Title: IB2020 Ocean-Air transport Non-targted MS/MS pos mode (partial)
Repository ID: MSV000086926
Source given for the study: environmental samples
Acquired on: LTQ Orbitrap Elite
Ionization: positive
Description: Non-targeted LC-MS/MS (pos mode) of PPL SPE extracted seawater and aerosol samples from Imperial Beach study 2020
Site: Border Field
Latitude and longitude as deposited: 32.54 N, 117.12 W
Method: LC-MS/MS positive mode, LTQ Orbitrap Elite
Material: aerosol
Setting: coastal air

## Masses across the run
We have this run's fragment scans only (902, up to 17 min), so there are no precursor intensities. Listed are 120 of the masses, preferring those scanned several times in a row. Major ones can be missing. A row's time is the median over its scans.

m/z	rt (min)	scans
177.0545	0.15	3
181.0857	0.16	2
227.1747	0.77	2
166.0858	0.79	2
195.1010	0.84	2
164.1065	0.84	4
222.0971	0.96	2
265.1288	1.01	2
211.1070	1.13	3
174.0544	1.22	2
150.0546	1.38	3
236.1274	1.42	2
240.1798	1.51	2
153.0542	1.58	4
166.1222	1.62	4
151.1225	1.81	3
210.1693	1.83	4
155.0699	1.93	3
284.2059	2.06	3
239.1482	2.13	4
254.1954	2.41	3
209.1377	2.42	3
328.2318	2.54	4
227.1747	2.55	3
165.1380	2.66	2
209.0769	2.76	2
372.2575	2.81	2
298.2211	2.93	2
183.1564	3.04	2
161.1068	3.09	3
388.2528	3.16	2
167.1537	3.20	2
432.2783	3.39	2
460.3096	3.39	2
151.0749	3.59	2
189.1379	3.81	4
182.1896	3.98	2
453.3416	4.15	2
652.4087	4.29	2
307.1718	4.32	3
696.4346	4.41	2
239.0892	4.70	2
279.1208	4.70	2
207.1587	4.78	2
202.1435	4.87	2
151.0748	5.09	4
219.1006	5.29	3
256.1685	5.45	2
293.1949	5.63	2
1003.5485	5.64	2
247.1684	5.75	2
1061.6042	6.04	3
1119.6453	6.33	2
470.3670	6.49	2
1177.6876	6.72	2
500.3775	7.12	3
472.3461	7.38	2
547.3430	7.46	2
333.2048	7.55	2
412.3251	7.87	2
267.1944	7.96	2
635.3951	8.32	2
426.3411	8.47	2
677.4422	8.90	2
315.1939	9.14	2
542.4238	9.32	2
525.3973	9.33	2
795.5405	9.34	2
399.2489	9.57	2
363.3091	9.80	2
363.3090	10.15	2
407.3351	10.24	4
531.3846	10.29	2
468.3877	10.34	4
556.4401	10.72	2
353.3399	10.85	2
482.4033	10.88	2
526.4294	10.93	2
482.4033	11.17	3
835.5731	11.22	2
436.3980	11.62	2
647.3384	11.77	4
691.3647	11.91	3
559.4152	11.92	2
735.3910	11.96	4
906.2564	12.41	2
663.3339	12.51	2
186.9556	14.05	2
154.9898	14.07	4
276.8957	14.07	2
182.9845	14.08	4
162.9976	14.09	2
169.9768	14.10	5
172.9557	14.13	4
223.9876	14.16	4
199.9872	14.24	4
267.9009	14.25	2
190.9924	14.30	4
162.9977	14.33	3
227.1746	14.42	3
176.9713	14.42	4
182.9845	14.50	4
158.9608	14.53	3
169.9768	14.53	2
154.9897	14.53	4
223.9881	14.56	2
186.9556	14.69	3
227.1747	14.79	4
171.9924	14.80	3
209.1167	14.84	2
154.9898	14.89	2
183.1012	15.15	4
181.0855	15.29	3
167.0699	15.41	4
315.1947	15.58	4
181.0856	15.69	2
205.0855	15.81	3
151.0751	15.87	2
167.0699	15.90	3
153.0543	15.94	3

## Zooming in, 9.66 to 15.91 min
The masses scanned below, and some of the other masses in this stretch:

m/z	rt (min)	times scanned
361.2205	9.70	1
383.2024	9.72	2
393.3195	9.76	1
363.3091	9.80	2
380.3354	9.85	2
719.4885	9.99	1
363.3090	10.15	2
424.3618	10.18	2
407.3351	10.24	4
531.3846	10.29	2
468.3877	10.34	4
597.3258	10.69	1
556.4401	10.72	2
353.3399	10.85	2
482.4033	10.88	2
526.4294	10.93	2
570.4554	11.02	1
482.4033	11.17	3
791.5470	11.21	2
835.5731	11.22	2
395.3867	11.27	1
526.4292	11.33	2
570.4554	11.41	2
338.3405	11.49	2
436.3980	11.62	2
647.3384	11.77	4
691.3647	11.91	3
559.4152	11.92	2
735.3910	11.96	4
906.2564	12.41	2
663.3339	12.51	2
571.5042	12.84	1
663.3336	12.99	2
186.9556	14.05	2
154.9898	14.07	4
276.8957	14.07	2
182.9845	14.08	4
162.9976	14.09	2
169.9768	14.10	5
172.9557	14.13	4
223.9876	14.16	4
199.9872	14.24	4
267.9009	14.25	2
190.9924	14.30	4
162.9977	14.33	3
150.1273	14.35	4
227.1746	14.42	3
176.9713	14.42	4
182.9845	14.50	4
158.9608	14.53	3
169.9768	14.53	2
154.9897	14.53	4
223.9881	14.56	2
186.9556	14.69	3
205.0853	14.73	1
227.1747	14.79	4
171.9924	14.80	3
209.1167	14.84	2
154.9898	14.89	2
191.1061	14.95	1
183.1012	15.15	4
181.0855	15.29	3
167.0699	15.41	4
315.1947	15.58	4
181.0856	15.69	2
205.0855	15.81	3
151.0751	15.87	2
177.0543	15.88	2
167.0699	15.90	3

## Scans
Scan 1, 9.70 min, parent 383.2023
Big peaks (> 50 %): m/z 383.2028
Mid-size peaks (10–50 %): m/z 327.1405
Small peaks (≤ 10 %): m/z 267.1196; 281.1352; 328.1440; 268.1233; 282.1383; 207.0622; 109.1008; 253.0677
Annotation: Likely Tributyl citrate, CCCCOC(=O)CC(O)(CC(=O)OCCCC)C(=O)OCCCC (C18H32O7, [M+Na]+). Confidence 0.86. Likely class: Carboxylic acids and derivatives.
Annotated peaks:
- 383.2028 = precursor
- 327.1405 = C14H24NaO7+ (loss of C4H8)
- 281.1352 = C13H22NaO5+
- 267.1196 = C12H20NaO5+
- 207.0622 = C9H12NaO4+
Structure candidates for C18H32O7 [M+Na]+, most likely first:
- Tributyl citrate, CCCCOC(=O)CC(O)(CC(=O)OCCCC)C(=O)OCCCC, p=0.86
- tris(2-methylpropyl) 2-hydroxypropane-1,2,3-tricarboxylate, CC(C)COC(=O)CC(O)(CC(=O)OCC(C)C)C(=O)OCC(C)C, p=0.06
- none of these, p=0.08

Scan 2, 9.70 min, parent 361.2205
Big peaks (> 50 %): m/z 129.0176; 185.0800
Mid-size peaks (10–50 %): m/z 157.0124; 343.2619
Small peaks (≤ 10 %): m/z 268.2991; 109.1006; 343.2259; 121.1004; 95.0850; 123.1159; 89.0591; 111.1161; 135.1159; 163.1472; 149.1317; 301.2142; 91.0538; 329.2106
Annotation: Comes out with scan 1, and the two masses fit one molecule, C18H32O7, as [M+Na]+ there and [M+H]+ here. Likely Tributyl citrate, CCCCOC(=O)CC(O)(CC(=O)OCCCC)C(=O)OCCCC or a close isomer (C18H32O7, [M+H]+). Confidence 0.81. Likely class: Carboxylic acids and derivatives.
Annotated peaks:
- 185.0800 = C9H13O4+
- 163.1472 = C12H19+
- 157.0124 = C6H5O5+
- 149.1317 = C11H17+
- 135.1159 = C10H15+
- 129.0176 = C5H5O4+
- 123.1159 = C9H15+
- 121.1004 = C9H13+
- 111.1161 = C8H15+
- 109.1006 = C8H13+
- 95.0850 = C7H11+
- 89.0591 = C4H9O2+
Structure candidates for C18H32O7 [M+H]+, most likely first:
- Tributyl citrate, CCCCOC(=O)CC(O)(CC(=O)OCCCC)C(=O)OCCCC, p=0.44
- tris(2-methylpropyl) 2-hydroxypropane-1,2,3-tricarboxylate, CC(C)COC(=O)CC(O)(CC(=O)OCC(C)C)C(=O)OCC(C)C, p=0.11
- 5-hexoxy-3-hexoxycarbonyl-3-hydroxy-5-oxopentanoic acid, CCCCCCOC(=O)CC(O)(CC(=O)O)C(=O)OCCCCCC, p=0.07
- CCCCCCOC(=O)CC(O)(CC(=O)OCCCCCC)C(=O)O, p=0.06
- tributyl 1-hydroxypropane-1,2,3-tricarboxylate, CCCCOC(=O)CC(C(=O)OCCCC)C(O)C(=O)OCCCC, p=0.05
- none of these, p=0.27

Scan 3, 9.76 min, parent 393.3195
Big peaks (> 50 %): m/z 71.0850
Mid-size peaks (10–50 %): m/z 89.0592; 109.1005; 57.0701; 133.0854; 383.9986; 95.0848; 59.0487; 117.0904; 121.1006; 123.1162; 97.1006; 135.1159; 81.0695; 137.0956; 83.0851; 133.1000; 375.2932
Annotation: Likely formula C21H44O6 ([M+H]+, ion C21H45O6+). Confidence 0.75.
Annotated peaks:
- 137.0956 = C9H13O+
- 135.1159 = C10H15+
- 133.1000 = C10H13+
- 123.1162 = C9H15+
- 121.1006 = C9H13+
- 117.0904 = C6H13O2+
- 109.1005 = C8H13+
- 97.1006 = C7H13+
- 95.0848 = C7H11+
- 83.0851 = C6H11+
- 81.0695 = C6H9+
- 71.0850 = C5H11+
- 59.0487 = C3H7O+
- 57.0701 = C4H9+

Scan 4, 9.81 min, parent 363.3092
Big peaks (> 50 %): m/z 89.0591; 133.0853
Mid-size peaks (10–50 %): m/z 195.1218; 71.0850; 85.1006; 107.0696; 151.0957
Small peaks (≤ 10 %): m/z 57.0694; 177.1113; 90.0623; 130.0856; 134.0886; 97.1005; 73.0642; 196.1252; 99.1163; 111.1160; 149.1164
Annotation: [M+H]+ of C20H42O5; a weak lead is 3,6,9,12-Tetraoxatetracosan-1-ol, CCCCCCCCCCCCOCCOCCOCCOCCO or something close to it. Confidence 0.56. Likely class: Organooxygen compounds.
Annotated peaks:
- 195.1218 = C8H19O5+
- 151.0957 = C6H15O4+
- 107.0696 = C4H11O3+
- 85.1006 = C6H13+
- 71.0850 = C5H11+
- 57.0694 = C4H9+

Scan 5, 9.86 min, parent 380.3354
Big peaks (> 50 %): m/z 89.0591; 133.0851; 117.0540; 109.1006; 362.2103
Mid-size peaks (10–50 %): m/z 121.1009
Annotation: Comes out with scan 4, and together they fit one molecule, C20H42O5, as [M+H]+ there and [M+NH4]+ here. [M+NH4]+ of C20H42O5; a weak lead is 3,6,9,12-Tetraoxatetracosan-1-ol, CCCCCCCCCCCCOCCOCCOCCOCCO or something close to it. Confidence 0.57.
Annotated peaks:
- 121.1009 = C9H13+
- 117.0540 = C5H9O3+
- 109.1006 = C8H13+

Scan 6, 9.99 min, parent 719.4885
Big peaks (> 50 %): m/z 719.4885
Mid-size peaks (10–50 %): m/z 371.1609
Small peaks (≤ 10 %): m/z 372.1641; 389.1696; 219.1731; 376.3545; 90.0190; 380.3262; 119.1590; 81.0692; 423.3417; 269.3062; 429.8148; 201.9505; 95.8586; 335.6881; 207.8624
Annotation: Formula: undetermined. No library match.

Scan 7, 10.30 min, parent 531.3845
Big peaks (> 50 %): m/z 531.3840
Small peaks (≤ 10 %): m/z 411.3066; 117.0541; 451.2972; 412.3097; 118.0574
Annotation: Ion formula probably C27H56NaO8+. Another ion of the same compound would help confirm this. Confidence 0.69.
Annotated peaks:
- 531.3840 = precursor
- 411.3066 = C22H44NaO5+
- 117.0541 = C5H9O3+

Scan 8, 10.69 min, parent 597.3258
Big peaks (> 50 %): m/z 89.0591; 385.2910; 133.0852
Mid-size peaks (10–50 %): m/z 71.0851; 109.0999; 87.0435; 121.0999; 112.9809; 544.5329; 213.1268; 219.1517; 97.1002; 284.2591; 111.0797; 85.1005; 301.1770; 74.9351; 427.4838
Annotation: Low-mass fragments fit 133.0852 C6H13O3+, 111.0797 C7H11O+, 89.0591 C4H9O2+, 87.0435 C4H7O2+, 85.1005 C6H13+, 71.0851 C5H11+. Commonly read as 133.0852 (polyethylene glycol unit), 89.0591 (polyethylene glycol unit), though other structures fit. Formula: undetermined. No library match.

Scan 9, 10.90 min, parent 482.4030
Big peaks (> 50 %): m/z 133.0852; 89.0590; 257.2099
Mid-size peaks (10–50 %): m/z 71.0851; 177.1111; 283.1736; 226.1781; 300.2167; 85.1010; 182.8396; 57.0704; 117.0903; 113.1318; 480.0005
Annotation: Composition C25H56NO7+; not identified further. Confidence 0.99. Likely class: Organooxygen compounds.
Annotated peaks:
- 283.1736 = C12H27O7+
- 257.2099 = C15H29O3+
- 226.1781 = C13H24NO2+
- 117.0903 = C6H13O2+
- 113.1318 = C8H17+
- 85.1010 = C6H13+
- 71.0851 = C5H11+
- 57.0704 = C4H9+

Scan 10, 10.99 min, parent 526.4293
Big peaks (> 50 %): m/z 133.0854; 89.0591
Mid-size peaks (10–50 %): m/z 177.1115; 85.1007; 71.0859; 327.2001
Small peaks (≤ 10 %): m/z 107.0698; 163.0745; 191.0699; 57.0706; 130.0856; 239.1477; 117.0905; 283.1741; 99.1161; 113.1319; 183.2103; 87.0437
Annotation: Likely formula C27H56O8 ([M+NH4]+, ion C27H60NO8+). Confidence 0.95. Likely class: Organooxygen compounds.
Annotated peaks:
- 327.2001 = C14H31O8+
- 283.1741 = C12H27O7+
- 239.1477 = C10H23O6+
- 163.0745 = C10H11O2+
- 117.0905 = C6H13O2+
- 107.0698 = C4H11O3+
- 85.1007 = C6H13+
- 71.0859 = C5H11+
- 57.0706 = C4H9+
Structure candidates for C27H56O8 [M+NH4]+, most likely first:
- CCCCCCCCCCCCCOCCOCCOCCOCCOCCOCCOCCO, p=0.19
- CCCCCCCCCCCC(C)OCCOCCOCCOCCOCCOCCOCCO (in silico), p=0.10
- none of these, p=0.71

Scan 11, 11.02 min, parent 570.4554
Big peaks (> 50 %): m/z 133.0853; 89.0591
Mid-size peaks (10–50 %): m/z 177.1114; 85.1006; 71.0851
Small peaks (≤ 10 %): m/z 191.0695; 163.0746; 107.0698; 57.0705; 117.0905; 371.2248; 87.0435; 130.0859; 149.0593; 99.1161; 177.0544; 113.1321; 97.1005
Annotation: Level 3: related to the [M+NH4]+ ion of Polidocanol, CCCCCCCCCCCCOCCOCCOCCOCCOCCOCCOCCOCCOCCO, with -CH2O (-30.0106 Da). Ion C29H64NO9+, neutral C29H60O9. The link is tentative.
Annotated peaks:
- 177.1114 = C8H17O4+
- 133.0853 = C6H13O3+
- 117.0905 = C6H13O2+
- 113.1321 = C8H17+
- 107.0698 = C4H11O3+
- 99.1161 = C7H15+
- 97.1005 = C7H13+
- 89.0591 = C4H9O2+
- 87.0435 = C4H7O2+
- 85.1006 = C6H13+
- 71.0851 = C5H11+
- 57.0705 = C4H9+

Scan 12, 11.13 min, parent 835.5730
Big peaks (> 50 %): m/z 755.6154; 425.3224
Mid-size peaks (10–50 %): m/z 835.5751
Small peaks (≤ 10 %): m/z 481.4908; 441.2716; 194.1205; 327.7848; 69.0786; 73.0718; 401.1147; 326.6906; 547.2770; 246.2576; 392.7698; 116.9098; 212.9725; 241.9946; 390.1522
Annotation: Ion formula probably C42H84NaO14+. Another ion of the same compound would help confirm this. Some main peaks are unassigned, so the spectrum may be mixed.

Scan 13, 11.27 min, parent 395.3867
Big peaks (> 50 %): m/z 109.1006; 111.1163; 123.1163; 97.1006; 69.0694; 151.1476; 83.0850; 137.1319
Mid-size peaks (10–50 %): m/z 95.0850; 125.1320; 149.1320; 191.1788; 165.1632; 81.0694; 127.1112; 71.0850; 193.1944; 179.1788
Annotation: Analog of FA 22:1; mass difference +56.0626, +C4H8. Likely C26H50O2, observed as [M+H]+. Reads as C4H8 more (longer chain). The scaffold is a hypothesis.
Annotated peaks:
- 193.1944 = C14H25+
- 191.1788 = C14H23+
- 179.1788 = C13H23+
- 165.1632 = C12H21+
- 151.1476 = C11H19+
- 149.1320 = C11H17+
- 137.1319 = C10H17+
- 127.1112 = C8H15O+
- 125.1320 = C9H17+
- 123.1163 = C9H15+
- 111.1163 = C8H15+
- 109.1006 = C8H13+
- 97.1006 = C7H13+
- 95.0850 = C7H11+
- 83.0850 = C6H11+
- 81.0694 = C6H9+
- 71.0850 = C5H11+
- 69.0694 = C5H9+

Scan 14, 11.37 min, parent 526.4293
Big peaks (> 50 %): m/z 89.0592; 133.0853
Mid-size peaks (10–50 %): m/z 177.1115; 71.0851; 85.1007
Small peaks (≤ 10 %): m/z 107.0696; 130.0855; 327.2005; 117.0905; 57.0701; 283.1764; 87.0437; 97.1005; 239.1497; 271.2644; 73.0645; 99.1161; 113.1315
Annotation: Likely formula C27H56O8 ([M+NH4]+, ion C27H60NO8+). Confidence 0.95. Likely class: Organooxygen compounds.
Annotated peaks:
- 327.2005 = C14H31O8+
- 117.0905 = C6H13O2+
- 107.0696 = C4H11O3+
- 87.0437 = C4H7O2+
- 85.1007 = C6H13+
- 71.0851 = C5H11+
- 57.0701 = C4H9+
Structure candidates for C27H56O8 [M+NH4]+, most likely first:
- CCCCCCCCCCCCCOCCOCCOCCOCCOCCOCCOCCO, p=0.51
- CC(C)CCCCCCCCCCOCCOCCOCCOCCOCCOCCOCCO, p=0.04
- none of these, p=0.45

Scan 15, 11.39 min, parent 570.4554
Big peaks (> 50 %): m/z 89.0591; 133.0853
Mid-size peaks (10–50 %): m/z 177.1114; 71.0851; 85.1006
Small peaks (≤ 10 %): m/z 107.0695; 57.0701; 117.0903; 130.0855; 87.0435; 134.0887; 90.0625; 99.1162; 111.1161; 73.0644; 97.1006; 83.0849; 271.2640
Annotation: Composition C29H64NO9+; not identified further. Confidence 1.00. Likely class: Organooxygen compounds.
Annotated peaks:
- 177.1114 = C8H17O4+
- 133.0853 = C6H13O3+
- 117.0903 = C6H13O2+
- 107.0695 = C4H11O3+
- 99.1162 = C7H15+
- 89.0591 = C4H9O2+
- 87.0435 = C4H7O2+
- 85.1006 = C6H13+
- 71.0851 = C5H11+
- 57.0701 = C4H9+

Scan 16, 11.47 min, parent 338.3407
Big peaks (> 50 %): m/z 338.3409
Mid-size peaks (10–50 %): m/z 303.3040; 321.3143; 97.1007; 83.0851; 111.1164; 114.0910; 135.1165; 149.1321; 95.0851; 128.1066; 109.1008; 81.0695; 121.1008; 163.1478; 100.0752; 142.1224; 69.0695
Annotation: C22H43NO, seen as [M+H]+: FA 22:1 amide. (fatty acid amide).
Annotated peaks:
- 338.3409 = precursor
- 321.3143 = C22H41O+ (loss of NH3)
- 303.3040 = C22H39+ (loss of H2O + NH3)
- 163.1478 = C12H19+
- 149.1321 = C11H17+
- 142.1224 = C8H16NO+
- 135.1165 = C10H15+
- 128.1066 = C7H14NO+
- 121.1008 = C9H13+
- 114.0910 = C6H12NO+
- 111.1164 = C8H15+
- 109.1008 = C8H13+
- 100.0752 = C5H10NO+
- 97.1007 = C7H13+
- 95.0851 = C7H11+
- 83.0851 = C6H11+
- 81.0695 = C6H9+

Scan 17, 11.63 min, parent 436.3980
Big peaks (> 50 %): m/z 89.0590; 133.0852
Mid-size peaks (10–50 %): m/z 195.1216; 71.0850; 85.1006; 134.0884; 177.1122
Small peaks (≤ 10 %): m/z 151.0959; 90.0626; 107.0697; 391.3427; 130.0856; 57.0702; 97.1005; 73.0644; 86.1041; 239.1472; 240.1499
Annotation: Likely formula C24H50O5 ([M+NH4]+, ion C24H54NO5+). Confidence 0.98.
Annotated peaks:
- 195.1216 = C8H19O5+
- 151.0959 = C6H15O4+
- 107.0697 = C4H11O3+
- 97.1005 = C7H13+
- 85.1006 = C6H13+
- 71.0850 = C5H11+
- 57.0702 = C4H9+
Structure candidates for C24H50O5 [M+NH4]+, most likely first:
- 2-[2-[2-(2-hexadecoxyethoxy)ethoxy]ethoxy]ethanol, CCCCCCCCCCCCCCCCOCCOCCOCCOCCO, p=0.52
- none of these, p=0.48

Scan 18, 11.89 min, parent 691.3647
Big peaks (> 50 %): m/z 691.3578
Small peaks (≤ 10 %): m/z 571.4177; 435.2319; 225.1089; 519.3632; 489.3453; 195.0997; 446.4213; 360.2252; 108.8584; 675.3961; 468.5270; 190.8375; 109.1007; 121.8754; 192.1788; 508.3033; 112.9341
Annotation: Low-mass fragments fit 109.1007 C8H13+. Formula: undetermined. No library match.

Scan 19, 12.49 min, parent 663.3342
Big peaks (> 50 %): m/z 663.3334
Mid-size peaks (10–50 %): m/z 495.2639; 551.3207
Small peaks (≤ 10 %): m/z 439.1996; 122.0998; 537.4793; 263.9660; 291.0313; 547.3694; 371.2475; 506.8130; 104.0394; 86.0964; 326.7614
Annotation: Ion formula probably C31H47N6O10+. This spectrum alone may not be enough to confirm it. Confidence 0.55.
Annotated peaks:
- 663.3334 = precursor
- 495.2639 = C20H39N4O10+
- 439.1996 = C28H27N2O3+
- 371.2475 = C14H35N4O7+
- 291.0313 = C6H7N6O8+
- 86.0964 = C5H12N+
Structure candidates for C31H46N6O10 [M+H]+, most likely first:
- CC(NC(=O)C1CCCN1C(=O)C(NC(=O)C(Cc1ccccc1)NC(=O)C(N)CCC(=O)O)C(C)O)C(=O)NC(C(=O)O)C(C)C (in silico), p=0.10
- none of these, p=0.90

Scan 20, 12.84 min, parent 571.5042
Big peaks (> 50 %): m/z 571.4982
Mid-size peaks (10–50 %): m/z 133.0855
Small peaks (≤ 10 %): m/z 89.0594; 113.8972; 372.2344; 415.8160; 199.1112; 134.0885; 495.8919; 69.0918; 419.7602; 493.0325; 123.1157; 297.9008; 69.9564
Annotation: Low-mass fragments fit 133.0855 C6H13O3+, 89.0594 C4H9O2+. Commonly read as 133.0855 (polyethylene glycol unit), 89.0594 (polyethylene glycol unit), though other structures fit. Formula: undetermined. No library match.

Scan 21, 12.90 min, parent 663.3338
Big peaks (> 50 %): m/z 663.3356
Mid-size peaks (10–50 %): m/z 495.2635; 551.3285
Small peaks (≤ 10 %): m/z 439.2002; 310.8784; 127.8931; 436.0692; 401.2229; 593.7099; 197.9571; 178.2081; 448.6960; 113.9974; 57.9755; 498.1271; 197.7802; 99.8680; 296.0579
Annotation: Ion formula probably C31H47N6O10+. This spectrum alone may not be enough to confirm it. Confidence 0.60.
Annotated peaks:
- 663.3356 = precursor
- 495.2635 = C20H39N4O10+
- 401.2229 = C14H33N4O9+
Structure candidates for C31H46N6O10 [M+H]+, most likely first:
- CC(NC(=O)C1CCCN1C(=O)C(NC(=O)C(Cc1ccccc1)NC(=O)C(N)CCC(=O)O)C(C)O)C(=O)NC(C(=O)O)C(C)C (in silico), p=0.10
- none of these, p=0.90

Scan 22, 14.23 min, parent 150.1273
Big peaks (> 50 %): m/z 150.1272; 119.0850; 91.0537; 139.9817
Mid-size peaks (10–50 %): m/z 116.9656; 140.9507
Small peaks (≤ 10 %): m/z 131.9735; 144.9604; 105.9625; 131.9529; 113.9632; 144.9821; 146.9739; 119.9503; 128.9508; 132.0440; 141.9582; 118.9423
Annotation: Composition C10H16N+; not identified further. Confidence 1.00. Likely class: Benzene and substituted derivatives.
Annotated peaks:
- 150.1272 = precursor
- 119.0850 = C9H11+ (loss of CH5N)
- 91.0537 = C7H7+ (loss of C3H9N)

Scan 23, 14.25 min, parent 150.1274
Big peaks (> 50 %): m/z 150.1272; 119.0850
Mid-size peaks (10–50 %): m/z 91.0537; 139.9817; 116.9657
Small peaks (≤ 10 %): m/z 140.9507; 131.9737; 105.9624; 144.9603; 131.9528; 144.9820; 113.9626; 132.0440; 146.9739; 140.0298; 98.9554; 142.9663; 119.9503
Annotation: Composition C10H16N+; not identified further. Confidence 1.00. Likely class: Benzene and substituted derivatives.
Annotated peaks:
- 150.1272 = precursor
- 119.0850 = C9H11+ (loss of CH5N)
- 91.0537 = C7H7+ (loss of C3H9N)

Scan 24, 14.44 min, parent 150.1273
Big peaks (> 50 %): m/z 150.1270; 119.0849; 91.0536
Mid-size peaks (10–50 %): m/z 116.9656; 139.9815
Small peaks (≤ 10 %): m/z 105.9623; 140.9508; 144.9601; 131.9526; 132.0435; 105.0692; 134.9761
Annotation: Composition C10H16N+; not identified further. Confidence 1.00. Likely class: Benzene and substituted derivatives.
Annotated peaks:
- 150.1270 = precursor
- 119.0849 = C9H11+ (loss of CH5N)
- 91.0536 = C7H7+ (loss of C3H9N)

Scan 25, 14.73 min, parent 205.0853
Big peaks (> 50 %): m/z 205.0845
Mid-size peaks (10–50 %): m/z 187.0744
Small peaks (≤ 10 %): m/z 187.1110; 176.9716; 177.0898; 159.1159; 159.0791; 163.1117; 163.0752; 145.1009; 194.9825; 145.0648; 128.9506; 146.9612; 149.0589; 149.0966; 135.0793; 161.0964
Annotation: Composition C12H13O3+; not identified further.

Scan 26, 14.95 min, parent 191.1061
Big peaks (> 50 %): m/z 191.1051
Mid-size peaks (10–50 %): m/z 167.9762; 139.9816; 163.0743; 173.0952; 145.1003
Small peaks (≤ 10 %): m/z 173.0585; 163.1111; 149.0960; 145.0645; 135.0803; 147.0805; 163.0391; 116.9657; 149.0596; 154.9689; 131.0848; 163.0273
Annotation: Composition C12H15O2+; not identified further.

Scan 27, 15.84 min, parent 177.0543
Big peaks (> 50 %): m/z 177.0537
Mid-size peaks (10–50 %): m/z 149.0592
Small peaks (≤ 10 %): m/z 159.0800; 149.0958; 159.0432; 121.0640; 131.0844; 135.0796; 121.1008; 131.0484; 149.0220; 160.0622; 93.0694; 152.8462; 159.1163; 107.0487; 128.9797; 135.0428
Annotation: Losses from the precursor: H2O to 159.0432, CO to 149.0592, C2H4 to 149.0220, CH2O2 to 131.0484. Low-mass fragments fit 121.0640 C8H9O+, 107.0487 C7H7O+. Formula: undetermined. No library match.

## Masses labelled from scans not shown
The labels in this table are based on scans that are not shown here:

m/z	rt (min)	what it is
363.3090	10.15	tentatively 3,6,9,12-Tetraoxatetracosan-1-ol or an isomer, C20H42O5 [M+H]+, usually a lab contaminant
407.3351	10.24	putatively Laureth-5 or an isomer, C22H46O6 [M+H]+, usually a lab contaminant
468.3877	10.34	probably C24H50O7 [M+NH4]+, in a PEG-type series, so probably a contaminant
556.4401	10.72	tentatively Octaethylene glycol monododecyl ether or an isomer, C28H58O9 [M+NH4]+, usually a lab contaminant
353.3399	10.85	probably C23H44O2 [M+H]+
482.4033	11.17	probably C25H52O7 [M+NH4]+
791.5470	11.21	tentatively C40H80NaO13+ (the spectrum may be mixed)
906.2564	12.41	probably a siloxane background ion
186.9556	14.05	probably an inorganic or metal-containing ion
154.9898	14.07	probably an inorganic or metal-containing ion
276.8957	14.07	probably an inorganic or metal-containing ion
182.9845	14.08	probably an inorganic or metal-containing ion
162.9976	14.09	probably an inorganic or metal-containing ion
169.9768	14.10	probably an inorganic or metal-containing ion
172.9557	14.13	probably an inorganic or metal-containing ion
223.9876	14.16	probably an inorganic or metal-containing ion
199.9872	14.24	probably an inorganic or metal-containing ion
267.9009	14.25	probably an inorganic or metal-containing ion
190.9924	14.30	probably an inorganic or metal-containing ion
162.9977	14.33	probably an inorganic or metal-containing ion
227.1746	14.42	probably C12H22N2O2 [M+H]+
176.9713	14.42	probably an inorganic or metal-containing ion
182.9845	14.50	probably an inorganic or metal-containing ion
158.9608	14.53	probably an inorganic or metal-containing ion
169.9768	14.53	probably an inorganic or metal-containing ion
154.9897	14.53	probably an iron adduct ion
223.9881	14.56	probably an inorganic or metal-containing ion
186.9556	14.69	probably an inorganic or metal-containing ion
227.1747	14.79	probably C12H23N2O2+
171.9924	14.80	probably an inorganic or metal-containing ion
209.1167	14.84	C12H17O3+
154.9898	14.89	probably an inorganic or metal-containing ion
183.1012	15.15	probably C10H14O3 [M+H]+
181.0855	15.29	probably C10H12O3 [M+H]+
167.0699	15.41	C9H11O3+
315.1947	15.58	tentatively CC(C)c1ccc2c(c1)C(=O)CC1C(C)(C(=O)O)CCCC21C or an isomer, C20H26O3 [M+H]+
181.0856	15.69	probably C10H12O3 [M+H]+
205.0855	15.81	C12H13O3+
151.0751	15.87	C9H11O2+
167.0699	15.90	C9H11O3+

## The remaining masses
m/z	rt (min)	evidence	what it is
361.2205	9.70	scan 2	likely Tributyl citrate or an isomer, C18H32O7 [M+H]+, usually a lab contaminant
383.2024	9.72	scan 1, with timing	probably [M+Na]+ of the molecule that gives 361.2205 (likely Tributyl citrate or an isomer), usually a lab contaminant
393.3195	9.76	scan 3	probably C21H44O6 [M+H]+
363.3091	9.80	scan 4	tentatively 3,6,9,12-Tetraoxatetracosan-1-ol or an isomer, C20H42O5 [M+H]+, usually a lab contaminant
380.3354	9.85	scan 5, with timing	probably [M+NH4]+ of the molecule that gives 363.3091 (tentatively 3,6,9,12-Tetraoxatetracosan-1-ol or an isomer), usually a lab contaminant
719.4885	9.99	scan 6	no label
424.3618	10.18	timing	probably [M+NH4]+ of the molecule that gives 407.3351 (putatively Laureth-5 or an isomer), usually a lab contaminant
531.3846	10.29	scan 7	tentatively C27H56NaO8+
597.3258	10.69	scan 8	no label
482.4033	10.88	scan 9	C25H56NO7+
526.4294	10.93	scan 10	probably C27H56O8 [M+NH4]+
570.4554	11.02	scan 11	probably C29H60O9 [M+NH4]+
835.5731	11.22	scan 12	tentatively C42H84NaO14+ (the spectrum may be mixed)
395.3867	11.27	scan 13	probably C26H50O2 [M+H]+
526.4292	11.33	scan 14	probably C27H56O8 [M+NH4]+
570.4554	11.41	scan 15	C29H64NO9+
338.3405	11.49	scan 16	putatively FA 22:1 amide, C22H43NO [M+H]+, usually a lab contaminant
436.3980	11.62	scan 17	probably C24H50O5 [M+NH4]+
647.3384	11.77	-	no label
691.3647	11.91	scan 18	no label
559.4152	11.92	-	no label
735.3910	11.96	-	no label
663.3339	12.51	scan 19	tentatively C31H47N6O10+
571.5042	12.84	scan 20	no label
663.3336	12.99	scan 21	tentatively C31H47N6O10+
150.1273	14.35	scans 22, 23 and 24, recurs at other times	C10H16N+ (perhaps background, or a peak's tail)
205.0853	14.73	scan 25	probably C12H13O3+
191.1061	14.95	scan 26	probably C12H15O2+
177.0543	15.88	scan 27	no label

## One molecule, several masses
- At 9.70 min, 2 masses probably come from one molecule, likely Tributyl citrate or an isomer (C18H32O7), usually a lab contaminant: 361.2205 [M+H]+ and 383.2024 [M+Na]+.
- At 9.80 min, 2 masses probably come from one molecule, tentatively 3,6,9,12-Tetraoxatetracosan-1-ol or an isomer (C20H42O5), usually a lab contaminant: 363.3091 [M+H]+ and 380.3354 [M+NH4]+.
- At 10.24 min, 2 masses probably come from one molecule, putatively Laureth-5 or an isomer (C22H46O6), usually a lab contaminant: 407.3351 [M+H]+ and 424.3618 [M+NH4]+.